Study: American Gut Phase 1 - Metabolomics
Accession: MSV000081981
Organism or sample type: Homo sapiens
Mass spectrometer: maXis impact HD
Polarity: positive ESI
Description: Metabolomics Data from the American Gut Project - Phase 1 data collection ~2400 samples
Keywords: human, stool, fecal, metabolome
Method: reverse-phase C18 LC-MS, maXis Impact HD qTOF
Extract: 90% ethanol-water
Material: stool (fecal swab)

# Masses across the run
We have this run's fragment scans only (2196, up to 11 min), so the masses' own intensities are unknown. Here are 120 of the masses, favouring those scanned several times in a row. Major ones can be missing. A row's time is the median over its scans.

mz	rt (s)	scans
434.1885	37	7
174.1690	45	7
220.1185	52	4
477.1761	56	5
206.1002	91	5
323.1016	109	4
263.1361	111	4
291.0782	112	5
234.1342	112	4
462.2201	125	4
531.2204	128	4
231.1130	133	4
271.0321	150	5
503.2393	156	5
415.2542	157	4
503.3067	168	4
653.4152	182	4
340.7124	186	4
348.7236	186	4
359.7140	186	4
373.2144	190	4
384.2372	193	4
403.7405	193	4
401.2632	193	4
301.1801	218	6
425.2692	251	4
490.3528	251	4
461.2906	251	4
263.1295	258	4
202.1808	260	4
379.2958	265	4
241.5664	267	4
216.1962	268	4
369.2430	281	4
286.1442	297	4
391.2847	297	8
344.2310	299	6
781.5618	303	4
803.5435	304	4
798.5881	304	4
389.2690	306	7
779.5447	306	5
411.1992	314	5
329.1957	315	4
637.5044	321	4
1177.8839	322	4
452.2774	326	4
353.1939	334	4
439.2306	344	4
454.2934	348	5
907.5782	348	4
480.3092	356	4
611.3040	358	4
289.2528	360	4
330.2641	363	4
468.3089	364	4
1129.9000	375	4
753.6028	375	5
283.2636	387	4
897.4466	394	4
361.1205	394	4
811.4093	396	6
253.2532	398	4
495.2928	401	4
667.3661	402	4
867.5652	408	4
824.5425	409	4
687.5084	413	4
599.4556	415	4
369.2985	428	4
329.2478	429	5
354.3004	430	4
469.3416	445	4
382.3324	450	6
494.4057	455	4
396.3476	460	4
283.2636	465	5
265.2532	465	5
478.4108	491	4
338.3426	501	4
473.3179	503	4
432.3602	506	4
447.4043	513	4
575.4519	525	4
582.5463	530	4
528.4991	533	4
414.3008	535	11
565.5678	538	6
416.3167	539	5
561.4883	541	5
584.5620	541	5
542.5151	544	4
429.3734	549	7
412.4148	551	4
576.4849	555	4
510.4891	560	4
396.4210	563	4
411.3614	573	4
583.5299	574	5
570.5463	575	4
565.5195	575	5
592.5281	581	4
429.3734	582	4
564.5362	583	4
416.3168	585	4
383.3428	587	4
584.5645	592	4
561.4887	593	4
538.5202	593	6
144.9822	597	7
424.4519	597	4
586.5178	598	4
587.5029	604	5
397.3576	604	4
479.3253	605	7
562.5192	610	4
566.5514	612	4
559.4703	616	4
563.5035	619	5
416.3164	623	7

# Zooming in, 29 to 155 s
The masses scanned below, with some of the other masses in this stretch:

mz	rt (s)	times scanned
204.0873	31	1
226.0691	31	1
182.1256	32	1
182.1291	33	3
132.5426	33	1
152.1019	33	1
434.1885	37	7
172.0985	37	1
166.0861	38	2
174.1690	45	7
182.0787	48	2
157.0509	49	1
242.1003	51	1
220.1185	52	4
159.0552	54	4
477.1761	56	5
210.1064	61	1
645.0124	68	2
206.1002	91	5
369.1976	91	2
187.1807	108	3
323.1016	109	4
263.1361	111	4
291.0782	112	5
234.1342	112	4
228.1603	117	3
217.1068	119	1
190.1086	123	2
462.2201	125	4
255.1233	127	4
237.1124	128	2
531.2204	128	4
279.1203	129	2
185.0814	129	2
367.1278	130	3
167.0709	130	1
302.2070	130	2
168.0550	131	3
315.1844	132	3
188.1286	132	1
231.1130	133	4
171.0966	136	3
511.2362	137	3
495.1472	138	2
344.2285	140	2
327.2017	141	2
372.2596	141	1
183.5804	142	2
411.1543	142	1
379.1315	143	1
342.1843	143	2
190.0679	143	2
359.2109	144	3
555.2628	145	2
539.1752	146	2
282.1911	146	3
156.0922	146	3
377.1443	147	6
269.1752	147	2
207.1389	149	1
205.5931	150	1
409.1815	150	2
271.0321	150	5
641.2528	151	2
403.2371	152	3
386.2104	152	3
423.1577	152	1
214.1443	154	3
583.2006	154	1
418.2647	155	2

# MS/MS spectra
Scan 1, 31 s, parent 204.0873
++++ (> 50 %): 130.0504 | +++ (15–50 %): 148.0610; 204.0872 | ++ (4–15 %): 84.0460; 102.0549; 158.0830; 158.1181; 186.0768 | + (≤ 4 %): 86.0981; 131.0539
Tentatively 2-(propanoylamino)pentanedioic acid, CCC(=O)NC(CCC(=O)O)C(=O)O (C8H13NO5, [M+H]+). Likely class: Carboxylic acids and derivatives.
Candidates for C8H13NO5 [M+H]+, with the chance of each:
2-(propanoylamino)pentanedioic acid, CCC(=O)NC(CCC(=O)O)C(=O)O (0.58)
2-amino-3-(2-oxobutanoyloxy)butanoic acid, CCC(=O)C(=O)OC(C)C(N)C(=O)O (0.05)
none of these (0.37)
Peaks:
204.0872 precursor
186.0768 C8H12NO4+ loss of H2O
148.0610 C5H10NO4+ loss of C3H4O
130.0504 C5H8NO3+ loss of C3H6O2
102.0549 C4H8NO2+

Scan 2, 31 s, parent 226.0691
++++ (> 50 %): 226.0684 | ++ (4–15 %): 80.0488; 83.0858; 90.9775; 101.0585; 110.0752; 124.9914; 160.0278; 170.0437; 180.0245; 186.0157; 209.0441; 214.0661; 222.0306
Elutes with scan 1, and together they fit one molecule, C8H13NO5, as [M+H]+ there and [M+Na]+ here. The ion is then C8H13NNaO5+.

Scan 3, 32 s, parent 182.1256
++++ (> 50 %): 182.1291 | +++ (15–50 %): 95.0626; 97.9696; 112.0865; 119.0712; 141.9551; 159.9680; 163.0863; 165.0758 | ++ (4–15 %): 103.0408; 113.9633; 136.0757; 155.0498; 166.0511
Small ions: 112.0865 C5H10N3+. No confident formula. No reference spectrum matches.

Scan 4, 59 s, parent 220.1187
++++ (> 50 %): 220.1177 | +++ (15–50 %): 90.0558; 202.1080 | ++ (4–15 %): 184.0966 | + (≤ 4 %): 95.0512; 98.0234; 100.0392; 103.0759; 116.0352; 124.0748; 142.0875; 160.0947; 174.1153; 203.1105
[M+H]+, C9H17NO5, CC(C)(CO)C(O)C(=O)NCCC(=O)O, pantothenic acid [level 2].
Peaks:
220.1177 precursor
202.1080 C9H16NO4+ loss of H2O
184.0966 C9H14NO3+ loss of 2 H2O
142.0875 C7H12NO2+ loss of C2H6O3
116.0352 C4H6NO3+ (*C(=O)NCCC(=O)O)
103.0759 C5H11O2+ (*C(O)C(C)(C)CO)
100.0392 C4H6NO2+
98.0234 C4H4NO2+
90.0558 C3H8NO2+

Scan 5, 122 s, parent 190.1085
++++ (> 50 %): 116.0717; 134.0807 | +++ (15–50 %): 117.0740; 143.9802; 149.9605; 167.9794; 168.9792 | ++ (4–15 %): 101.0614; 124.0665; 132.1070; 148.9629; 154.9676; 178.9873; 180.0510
Small ions: 134.0807 C5H12NO3+, 116.0717 C5H10NO2+. No confident formula. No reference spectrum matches.

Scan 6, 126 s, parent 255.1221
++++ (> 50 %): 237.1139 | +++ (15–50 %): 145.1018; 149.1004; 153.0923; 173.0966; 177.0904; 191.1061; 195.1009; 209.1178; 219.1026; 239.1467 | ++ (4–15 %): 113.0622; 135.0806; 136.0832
Ion formula C13H19O5+; adduct and structure open.
Peaks:
237.1139 C13H17O4+ loss of H2O
219.1026 C13H15O3+ loss of 2 H2O
209.1178 C12H17O3+ loss of CH2O2
173.0966 C12H13O+
153.0923 C9H13O2+
145.1018 C11H13+
135.0806 C9H11O+

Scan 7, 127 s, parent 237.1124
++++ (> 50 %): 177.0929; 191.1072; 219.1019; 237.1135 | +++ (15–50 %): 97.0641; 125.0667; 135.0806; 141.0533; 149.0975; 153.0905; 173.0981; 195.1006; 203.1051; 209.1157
Ion formula C13H17O4+; adduct and structure open.

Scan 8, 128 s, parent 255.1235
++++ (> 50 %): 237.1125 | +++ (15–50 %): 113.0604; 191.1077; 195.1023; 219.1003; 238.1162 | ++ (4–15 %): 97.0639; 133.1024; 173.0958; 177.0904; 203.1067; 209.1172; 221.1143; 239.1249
Ion formula C13H19O5+; adduct and structure open.
Peaks:
237.1125 C13H17O4+ loss of H2O
209.1172 C12H17O3+ loss of CH2O2
195.1023 C11H15O3+ loss of C2H4O2
191.1077 C12H15O2+ loss of CH2O2 + H2O
173.0958 C12H13O+
133.1024 C10H13+
113.0604 C6H9O2+

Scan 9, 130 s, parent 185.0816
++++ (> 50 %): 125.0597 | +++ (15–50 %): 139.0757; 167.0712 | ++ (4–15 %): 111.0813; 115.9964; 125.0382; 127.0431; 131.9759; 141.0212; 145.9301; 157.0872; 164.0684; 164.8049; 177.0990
Ion C9H13O4+, likely [M+H]+ of C9H12O4; structure open.
Peaks:
167.0712 C9H11O3+ loss of H2O
157.0872 C8H13O3+ loss of CO
139.0757 C8H11O2+ loss of CH2O2
125.0597 C7H9O2+ loss of C2H4O2
111.0813 C7H11O+ loss of C2H2O3

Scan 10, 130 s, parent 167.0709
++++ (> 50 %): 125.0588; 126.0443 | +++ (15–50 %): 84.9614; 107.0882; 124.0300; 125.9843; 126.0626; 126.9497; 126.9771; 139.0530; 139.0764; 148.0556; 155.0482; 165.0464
Tentative composition C9H11O3+. Another ion of the same compound would help confirm this. Much of the strong signal is not assigned to this ion.

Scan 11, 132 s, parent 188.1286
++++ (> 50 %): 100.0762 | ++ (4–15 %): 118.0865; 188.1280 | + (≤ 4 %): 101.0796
Ion C9H18NO3+, likely [M+H]+ of C9H17NO3; structure open.
Peaks:
188.1280 precursor
118.0865 C5H12NO2+ loss of C4H6O
100.0762 C5H10NO+ loss of C4H8O2

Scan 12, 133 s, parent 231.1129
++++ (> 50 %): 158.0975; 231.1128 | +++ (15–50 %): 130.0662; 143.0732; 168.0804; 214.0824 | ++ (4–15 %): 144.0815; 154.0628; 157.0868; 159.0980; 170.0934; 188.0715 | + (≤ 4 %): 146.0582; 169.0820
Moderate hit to Tetrahydroharman-3-carboxylic acid, CC1NC(C(=O)O)Cc2c1[nH]c1ccccc21; C13H14N2O2 as [M+H]+. The formula is firmer than the structure. Compound class: Alkaloids and derivatives > Harmala alkaloids.
Peaks:
231.1128 precursor
188.0715 C11H10NO2+ loss of C2H5N
168.0804 C12H10N+ loss of CH5NO2
158.0975 C11H12N+ loss of C2H3NO2
144.0815 C10H10N+ loss of C3H5NO2
143.0732 C10H9N+•
130.0662 C9H8N+

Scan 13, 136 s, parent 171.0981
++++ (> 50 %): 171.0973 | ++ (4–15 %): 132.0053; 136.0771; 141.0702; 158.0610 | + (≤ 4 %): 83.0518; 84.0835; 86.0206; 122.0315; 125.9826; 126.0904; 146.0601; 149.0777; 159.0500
No confident formula. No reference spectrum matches.

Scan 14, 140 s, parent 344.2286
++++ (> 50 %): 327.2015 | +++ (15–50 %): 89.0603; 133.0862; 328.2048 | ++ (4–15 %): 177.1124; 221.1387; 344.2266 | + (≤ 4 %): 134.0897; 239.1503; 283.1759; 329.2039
[M+NH4]+ of C14H30O8: heptaethylene glycol, OCCOCCOCCOCCOCCOCCOCCO. Likely class: Organooxygen compounds.
Candidates for C14H30O8 [M+NH4]+, with the chance of each:
heptaethylene glycol, OCCOCCOCCOCCOCCOCCOCCO (0.97)
none of these (0.03)
Peaks:
344.2266 precursor
327.2015 C14H31O8+ loss of NH3
177.1124 C8H17O4+ (*CCOCCOCCOCCO)
133.0862 C6H13O3+ (*CCOCCOCCO)
89.0603 C4H9O2+ (*CCOCCO)

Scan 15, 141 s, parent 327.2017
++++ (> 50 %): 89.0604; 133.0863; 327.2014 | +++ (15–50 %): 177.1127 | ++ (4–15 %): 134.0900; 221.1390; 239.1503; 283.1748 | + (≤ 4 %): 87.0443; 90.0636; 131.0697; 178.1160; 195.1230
Appears at about the same time as scan 14, and the two masses fit one molecule, C14H30O8, as [M+NH4]+ there and [M+H]+ here. The ion is then C14H31O8+.
Peaks:
327.2014 precursor
283.1748 C12H27O7+ loss of C2H4O
239.1503 C10H23O6+ loss of C4H8O2
221.1390 C10H21O5+
177.1127 C8H17O4+
133.0863 C6H13O3+
89.0604 C4H9O2+

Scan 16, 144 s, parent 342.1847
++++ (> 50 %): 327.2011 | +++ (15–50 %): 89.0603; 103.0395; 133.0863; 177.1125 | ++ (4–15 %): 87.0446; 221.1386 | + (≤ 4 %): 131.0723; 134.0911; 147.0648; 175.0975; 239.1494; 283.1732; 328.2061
Reads as magnesium adduct ion (MgC18H28N3S+).

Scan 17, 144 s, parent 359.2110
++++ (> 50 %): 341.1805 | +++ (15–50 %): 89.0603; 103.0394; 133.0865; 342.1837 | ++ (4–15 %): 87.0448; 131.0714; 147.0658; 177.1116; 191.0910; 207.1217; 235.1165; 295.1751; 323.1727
Reads as magnesium adduct ion (MgC17H35O4S+).

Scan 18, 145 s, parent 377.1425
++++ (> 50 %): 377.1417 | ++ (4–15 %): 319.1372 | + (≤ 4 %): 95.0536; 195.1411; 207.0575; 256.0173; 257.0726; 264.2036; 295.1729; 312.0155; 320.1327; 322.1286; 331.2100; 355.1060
Tentative composition C14H26NaO10+. A better scan would help confirm this.

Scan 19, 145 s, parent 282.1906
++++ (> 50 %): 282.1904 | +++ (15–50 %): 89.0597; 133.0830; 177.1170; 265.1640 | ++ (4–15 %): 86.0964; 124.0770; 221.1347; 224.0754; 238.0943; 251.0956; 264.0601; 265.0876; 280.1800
Tentative composition C12H28NO6+. A better scan would help confirm this.

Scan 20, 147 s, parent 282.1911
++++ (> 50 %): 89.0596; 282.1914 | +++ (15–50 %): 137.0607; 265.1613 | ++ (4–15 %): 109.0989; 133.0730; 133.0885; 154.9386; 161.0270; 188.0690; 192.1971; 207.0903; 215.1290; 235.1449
Tentative composition C12H28NO6+.

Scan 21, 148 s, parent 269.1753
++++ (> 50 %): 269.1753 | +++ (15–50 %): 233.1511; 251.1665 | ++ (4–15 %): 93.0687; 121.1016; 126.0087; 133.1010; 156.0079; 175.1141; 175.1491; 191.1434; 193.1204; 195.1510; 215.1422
Tentative composition C15H25O4+.

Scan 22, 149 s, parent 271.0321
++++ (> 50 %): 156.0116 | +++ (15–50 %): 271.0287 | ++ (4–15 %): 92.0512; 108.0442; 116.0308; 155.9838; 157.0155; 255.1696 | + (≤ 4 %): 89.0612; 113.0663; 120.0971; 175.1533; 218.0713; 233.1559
[M+H]+ of C9H10N4O2S2: sulfamethizole, Cc1nnc(NS(=O)(=O)c2ccc(N)cc2)s1. Likely class: Benzene and substituted derivatives. A better scan would help confirm this.
Candidates for C9H10N4O2S2 [M+H]+, with the chance of each:
sulfamethizole, Cc1nnc(NS(=O)(=O)c2ccc(N)cc2)s1 (0.93)
none of these (0.07)
Peaks:
156.0116 C6H6NO2S+ (*S(=O)(=O)c1ccc(N)cc1)
108.0442 C6H6NO+

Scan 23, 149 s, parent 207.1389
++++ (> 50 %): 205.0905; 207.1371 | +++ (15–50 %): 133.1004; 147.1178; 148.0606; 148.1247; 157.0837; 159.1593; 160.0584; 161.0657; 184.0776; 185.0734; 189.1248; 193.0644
Neutral losses: C2H4O2 to 147.1178. Small ions: 147.1178 C11H15+. No confident formula. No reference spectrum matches.

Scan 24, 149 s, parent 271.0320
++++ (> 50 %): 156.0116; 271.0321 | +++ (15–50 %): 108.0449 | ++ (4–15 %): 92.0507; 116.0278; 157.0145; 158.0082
[M+H]+, C9H10N4O2S2, Cc1nnc(NS(=O)(=O)c2ccc(N)cc2)s1, sulfamethizole [level 2]. Class: Benzenoids > Benzene and substituted derivatives.
Peaks:
271.0321 precursor
156.0116 C6H6NO2S+ (*S(=O)(=O)c1ccc(N)cc1)
116.0278 C3H6N3S+
108.0449 C6H6NO+
92.0507 C6H6N+ (*c1ccc(N)cc1)

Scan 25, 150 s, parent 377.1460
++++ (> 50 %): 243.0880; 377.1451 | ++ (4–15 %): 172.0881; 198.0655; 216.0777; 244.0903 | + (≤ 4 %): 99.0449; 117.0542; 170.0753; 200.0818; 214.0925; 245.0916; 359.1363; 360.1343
Tentative: Riboflavin (C17H20N4O6, [M+H]+), Cc1cc2nc3c(=O)[nH]c(=O)nc-3n(CC(O)C(O)C(O)CO)c2cc1C, or a close isomer. Class: Organoheterocyclic compounds > Pteridines and derivatives.
Peaks:
377.1451 precursor
216.0777 C11H10N3O2+
200.0818 C11H10N3O+
172.0881 C10H10N3+
117.0542 C5H9O3+
99.0449 C5H7O2+

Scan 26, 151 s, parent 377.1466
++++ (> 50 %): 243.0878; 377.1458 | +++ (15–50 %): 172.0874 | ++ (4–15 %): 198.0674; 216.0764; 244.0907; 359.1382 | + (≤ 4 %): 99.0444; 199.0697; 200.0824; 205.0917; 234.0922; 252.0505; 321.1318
C17H20N4O6, [M+H]+: Riboflavin or an isomer (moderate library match). c1(=O)nc2n(CC(O)C(O)C(O)CO)c3cc(C)c(C)cc3nc-2c(=O)[nH]1.
Peaks:
377.1458 precursor
200.0824 C11H10N3O+
198.0674 C11H8N3O+
172.0874 C10H10N3+
99.0444 C5H7O2+

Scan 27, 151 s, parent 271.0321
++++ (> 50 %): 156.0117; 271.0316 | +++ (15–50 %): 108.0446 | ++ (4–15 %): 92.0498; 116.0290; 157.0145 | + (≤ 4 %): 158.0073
[M+H]+, C9H10N4O2S2, Cc1nnc(NS(=O)(=O)c2ccc(N)cc2)s1, sulfamethizole [level 2]. Class: Benzene and substituted derivatives.
Peaks:
271.0316 precursor
156.0117 C6H6NO2S+ (*S(=O)(=O)c1ccc(N)cc1)
108.0446 C6H6NO+
92.0498 C6H6N+ (*c1ccc(N)cc1)

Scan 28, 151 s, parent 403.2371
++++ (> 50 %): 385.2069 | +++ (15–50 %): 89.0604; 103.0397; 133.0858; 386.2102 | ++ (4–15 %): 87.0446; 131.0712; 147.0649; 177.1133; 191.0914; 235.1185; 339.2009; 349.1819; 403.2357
Reads as magnesium adduct ion (MgC14H36N4O6Na+).

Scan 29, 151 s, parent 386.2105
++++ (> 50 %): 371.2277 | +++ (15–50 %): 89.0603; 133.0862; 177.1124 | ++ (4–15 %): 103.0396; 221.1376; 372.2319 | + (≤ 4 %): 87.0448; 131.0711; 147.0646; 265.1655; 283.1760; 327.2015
Reads as magnesium adduct ion (MgC13H34N2O9+). A better scan would help confirm this.

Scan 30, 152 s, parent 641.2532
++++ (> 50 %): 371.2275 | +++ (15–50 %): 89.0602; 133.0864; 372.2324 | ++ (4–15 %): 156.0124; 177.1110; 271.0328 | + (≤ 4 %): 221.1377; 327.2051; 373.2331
Small ions: 133.0864 C6H13O3+, 89.0602 C4H9O2+. Commonly read as 133.0864 (polyethylene glycol unit), 89.0602 (polyethylene glycol unit), though other structures fit. No confident formula. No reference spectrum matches.

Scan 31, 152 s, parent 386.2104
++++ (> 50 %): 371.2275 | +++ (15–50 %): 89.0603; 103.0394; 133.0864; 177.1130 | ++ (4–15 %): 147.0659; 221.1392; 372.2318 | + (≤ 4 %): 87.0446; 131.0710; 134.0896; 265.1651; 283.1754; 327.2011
Reads as magnesium adduct ion (MgC13H34N2O9+). A better scan would help confirm this.

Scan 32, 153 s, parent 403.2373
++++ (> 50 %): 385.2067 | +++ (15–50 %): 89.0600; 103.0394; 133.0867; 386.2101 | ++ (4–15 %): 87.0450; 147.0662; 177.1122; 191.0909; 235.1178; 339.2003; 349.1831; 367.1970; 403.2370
Reads as magnesium adduct ion (MgC14H36N4O6Na+).

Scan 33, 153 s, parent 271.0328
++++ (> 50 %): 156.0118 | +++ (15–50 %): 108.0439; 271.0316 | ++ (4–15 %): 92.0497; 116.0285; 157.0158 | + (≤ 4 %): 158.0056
C9H10N4O2S2, seen as [M+H]+. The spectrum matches sulfamethizole, Cc1nnc(NS(=O)(=O)c2ccc(N)cc2)s1 (MSI level 2). Regioisomers cannot be ruled out by MS2. Belongs to Benzenoids / Benzene and substituted derivatives.
Peaks:
271.0316 precursor
156.0118 C6H6NO2S+ (*S(=O)(=O)c1ccc(N)cc1)
116.0285 C3H6N3S+
108.0439 C6H6NO+
92.0497 C6H6N+ (*c1ccc(N)cc1)

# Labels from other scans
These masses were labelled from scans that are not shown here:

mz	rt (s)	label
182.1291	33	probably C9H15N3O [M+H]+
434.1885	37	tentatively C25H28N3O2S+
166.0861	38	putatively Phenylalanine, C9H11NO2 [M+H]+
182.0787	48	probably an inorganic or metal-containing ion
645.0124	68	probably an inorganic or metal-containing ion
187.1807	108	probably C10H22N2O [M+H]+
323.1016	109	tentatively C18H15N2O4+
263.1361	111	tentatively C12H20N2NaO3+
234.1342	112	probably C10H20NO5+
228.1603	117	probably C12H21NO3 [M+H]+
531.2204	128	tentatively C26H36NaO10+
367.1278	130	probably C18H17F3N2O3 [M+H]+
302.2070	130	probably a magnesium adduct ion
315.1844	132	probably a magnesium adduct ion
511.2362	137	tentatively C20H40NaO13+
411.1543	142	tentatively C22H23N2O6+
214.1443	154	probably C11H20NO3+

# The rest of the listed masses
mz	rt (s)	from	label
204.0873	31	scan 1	tentatively 2-(propanoylamino)pentanedioic acid, C8H13NO5 [M+H]+
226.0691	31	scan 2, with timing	probably [M+Na]+ of the molecule that gives 204.0873 (tentatively 2-(propanoylamino)pentanedioic acid)
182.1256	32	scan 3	no label
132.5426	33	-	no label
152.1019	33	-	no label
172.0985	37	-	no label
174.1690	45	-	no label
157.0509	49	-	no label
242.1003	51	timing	probably [M+Na]+ of the molecule that gives 220.1185 (putatively pantothenic acid)
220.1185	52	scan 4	putatively pantothenic acid, C9H17NO5 [M+H]+
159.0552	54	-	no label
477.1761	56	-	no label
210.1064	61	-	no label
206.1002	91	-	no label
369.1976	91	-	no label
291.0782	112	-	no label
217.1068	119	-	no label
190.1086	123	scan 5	no label
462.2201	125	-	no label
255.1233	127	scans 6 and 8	C13H19O5+
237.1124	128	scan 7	probably C13H17O4+
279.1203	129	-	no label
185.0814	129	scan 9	probably C9H12O4 [M+H]+
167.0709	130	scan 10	tentatively C9H11O3+ (the spectrum may be mixed)
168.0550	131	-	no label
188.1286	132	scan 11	probably C9H17NO3 [M+H]+
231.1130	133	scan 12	tentatively Tetrahydroharman-3-carboxylic acid or an isomer, C13H14N2O2 [M+H]+
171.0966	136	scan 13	no label
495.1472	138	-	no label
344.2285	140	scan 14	heptaethylene glycol, C14H30O8 [M+NH4]+, usually a lab contaminant
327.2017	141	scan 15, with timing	probably [M+H]+ of the molecule that gives 344.2285 (heptaethylene glycol), usually a lab contaminant
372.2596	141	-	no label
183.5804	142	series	probably a PEG-type polymer or detergent, in a series with steps of C2H4O
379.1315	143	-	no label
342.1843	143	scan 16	probably a magnesium adduct ion, in a PEG-type series, so probably a contaminant
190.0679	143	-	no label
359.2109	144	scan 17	probably a magnesium adduct ion
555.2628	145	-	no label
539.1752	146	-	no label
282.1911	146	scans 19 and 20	tentatively C12H28NO6+
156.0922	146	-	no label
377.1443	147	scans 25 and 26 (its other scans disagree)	tentatively Riboflavin or an isomer, C17H20N4O6 [M+H]+
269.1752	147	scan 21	tentatively C15H25O4+
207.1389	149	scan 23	no label
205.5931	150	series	probably a PEG-type polymer or detergent, in a series with steps of C2H4O
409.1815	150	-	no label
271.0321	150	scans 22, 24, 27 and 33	likely sulfamethizole, C9H10N4O2S2 [M+H]+, often an added standard
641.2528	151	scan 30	no label
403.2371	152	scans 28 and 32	probably a magnesium adduct ion
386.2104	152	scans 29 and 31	probably a magnesium adduct ion, in a PEG-type series, so probably a contaminant
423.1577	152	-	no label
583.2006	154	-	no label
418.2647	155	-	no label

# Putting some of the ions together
- At 31 s, 2 masses probably come from one molecule, tentatively 2-(propanoylamino)pentanedioic acid (C8H13NO5): 204.0873 [M+H]+ and 226.0691 [M+Na]+.
- At 52 s, 2 masses probably come from one molecule, putatively pantothenic acid (C9H17NO5): 220.1185 [M+H]+ and 242.1003 [M+Na]+.
- At 140 s, 2 masses probably come from one molecule, heptaethylene glycol (C14H30O8), usually a lab contaminant: 344.2285 [M+NH4]+ and 327.2017 [M+H]+.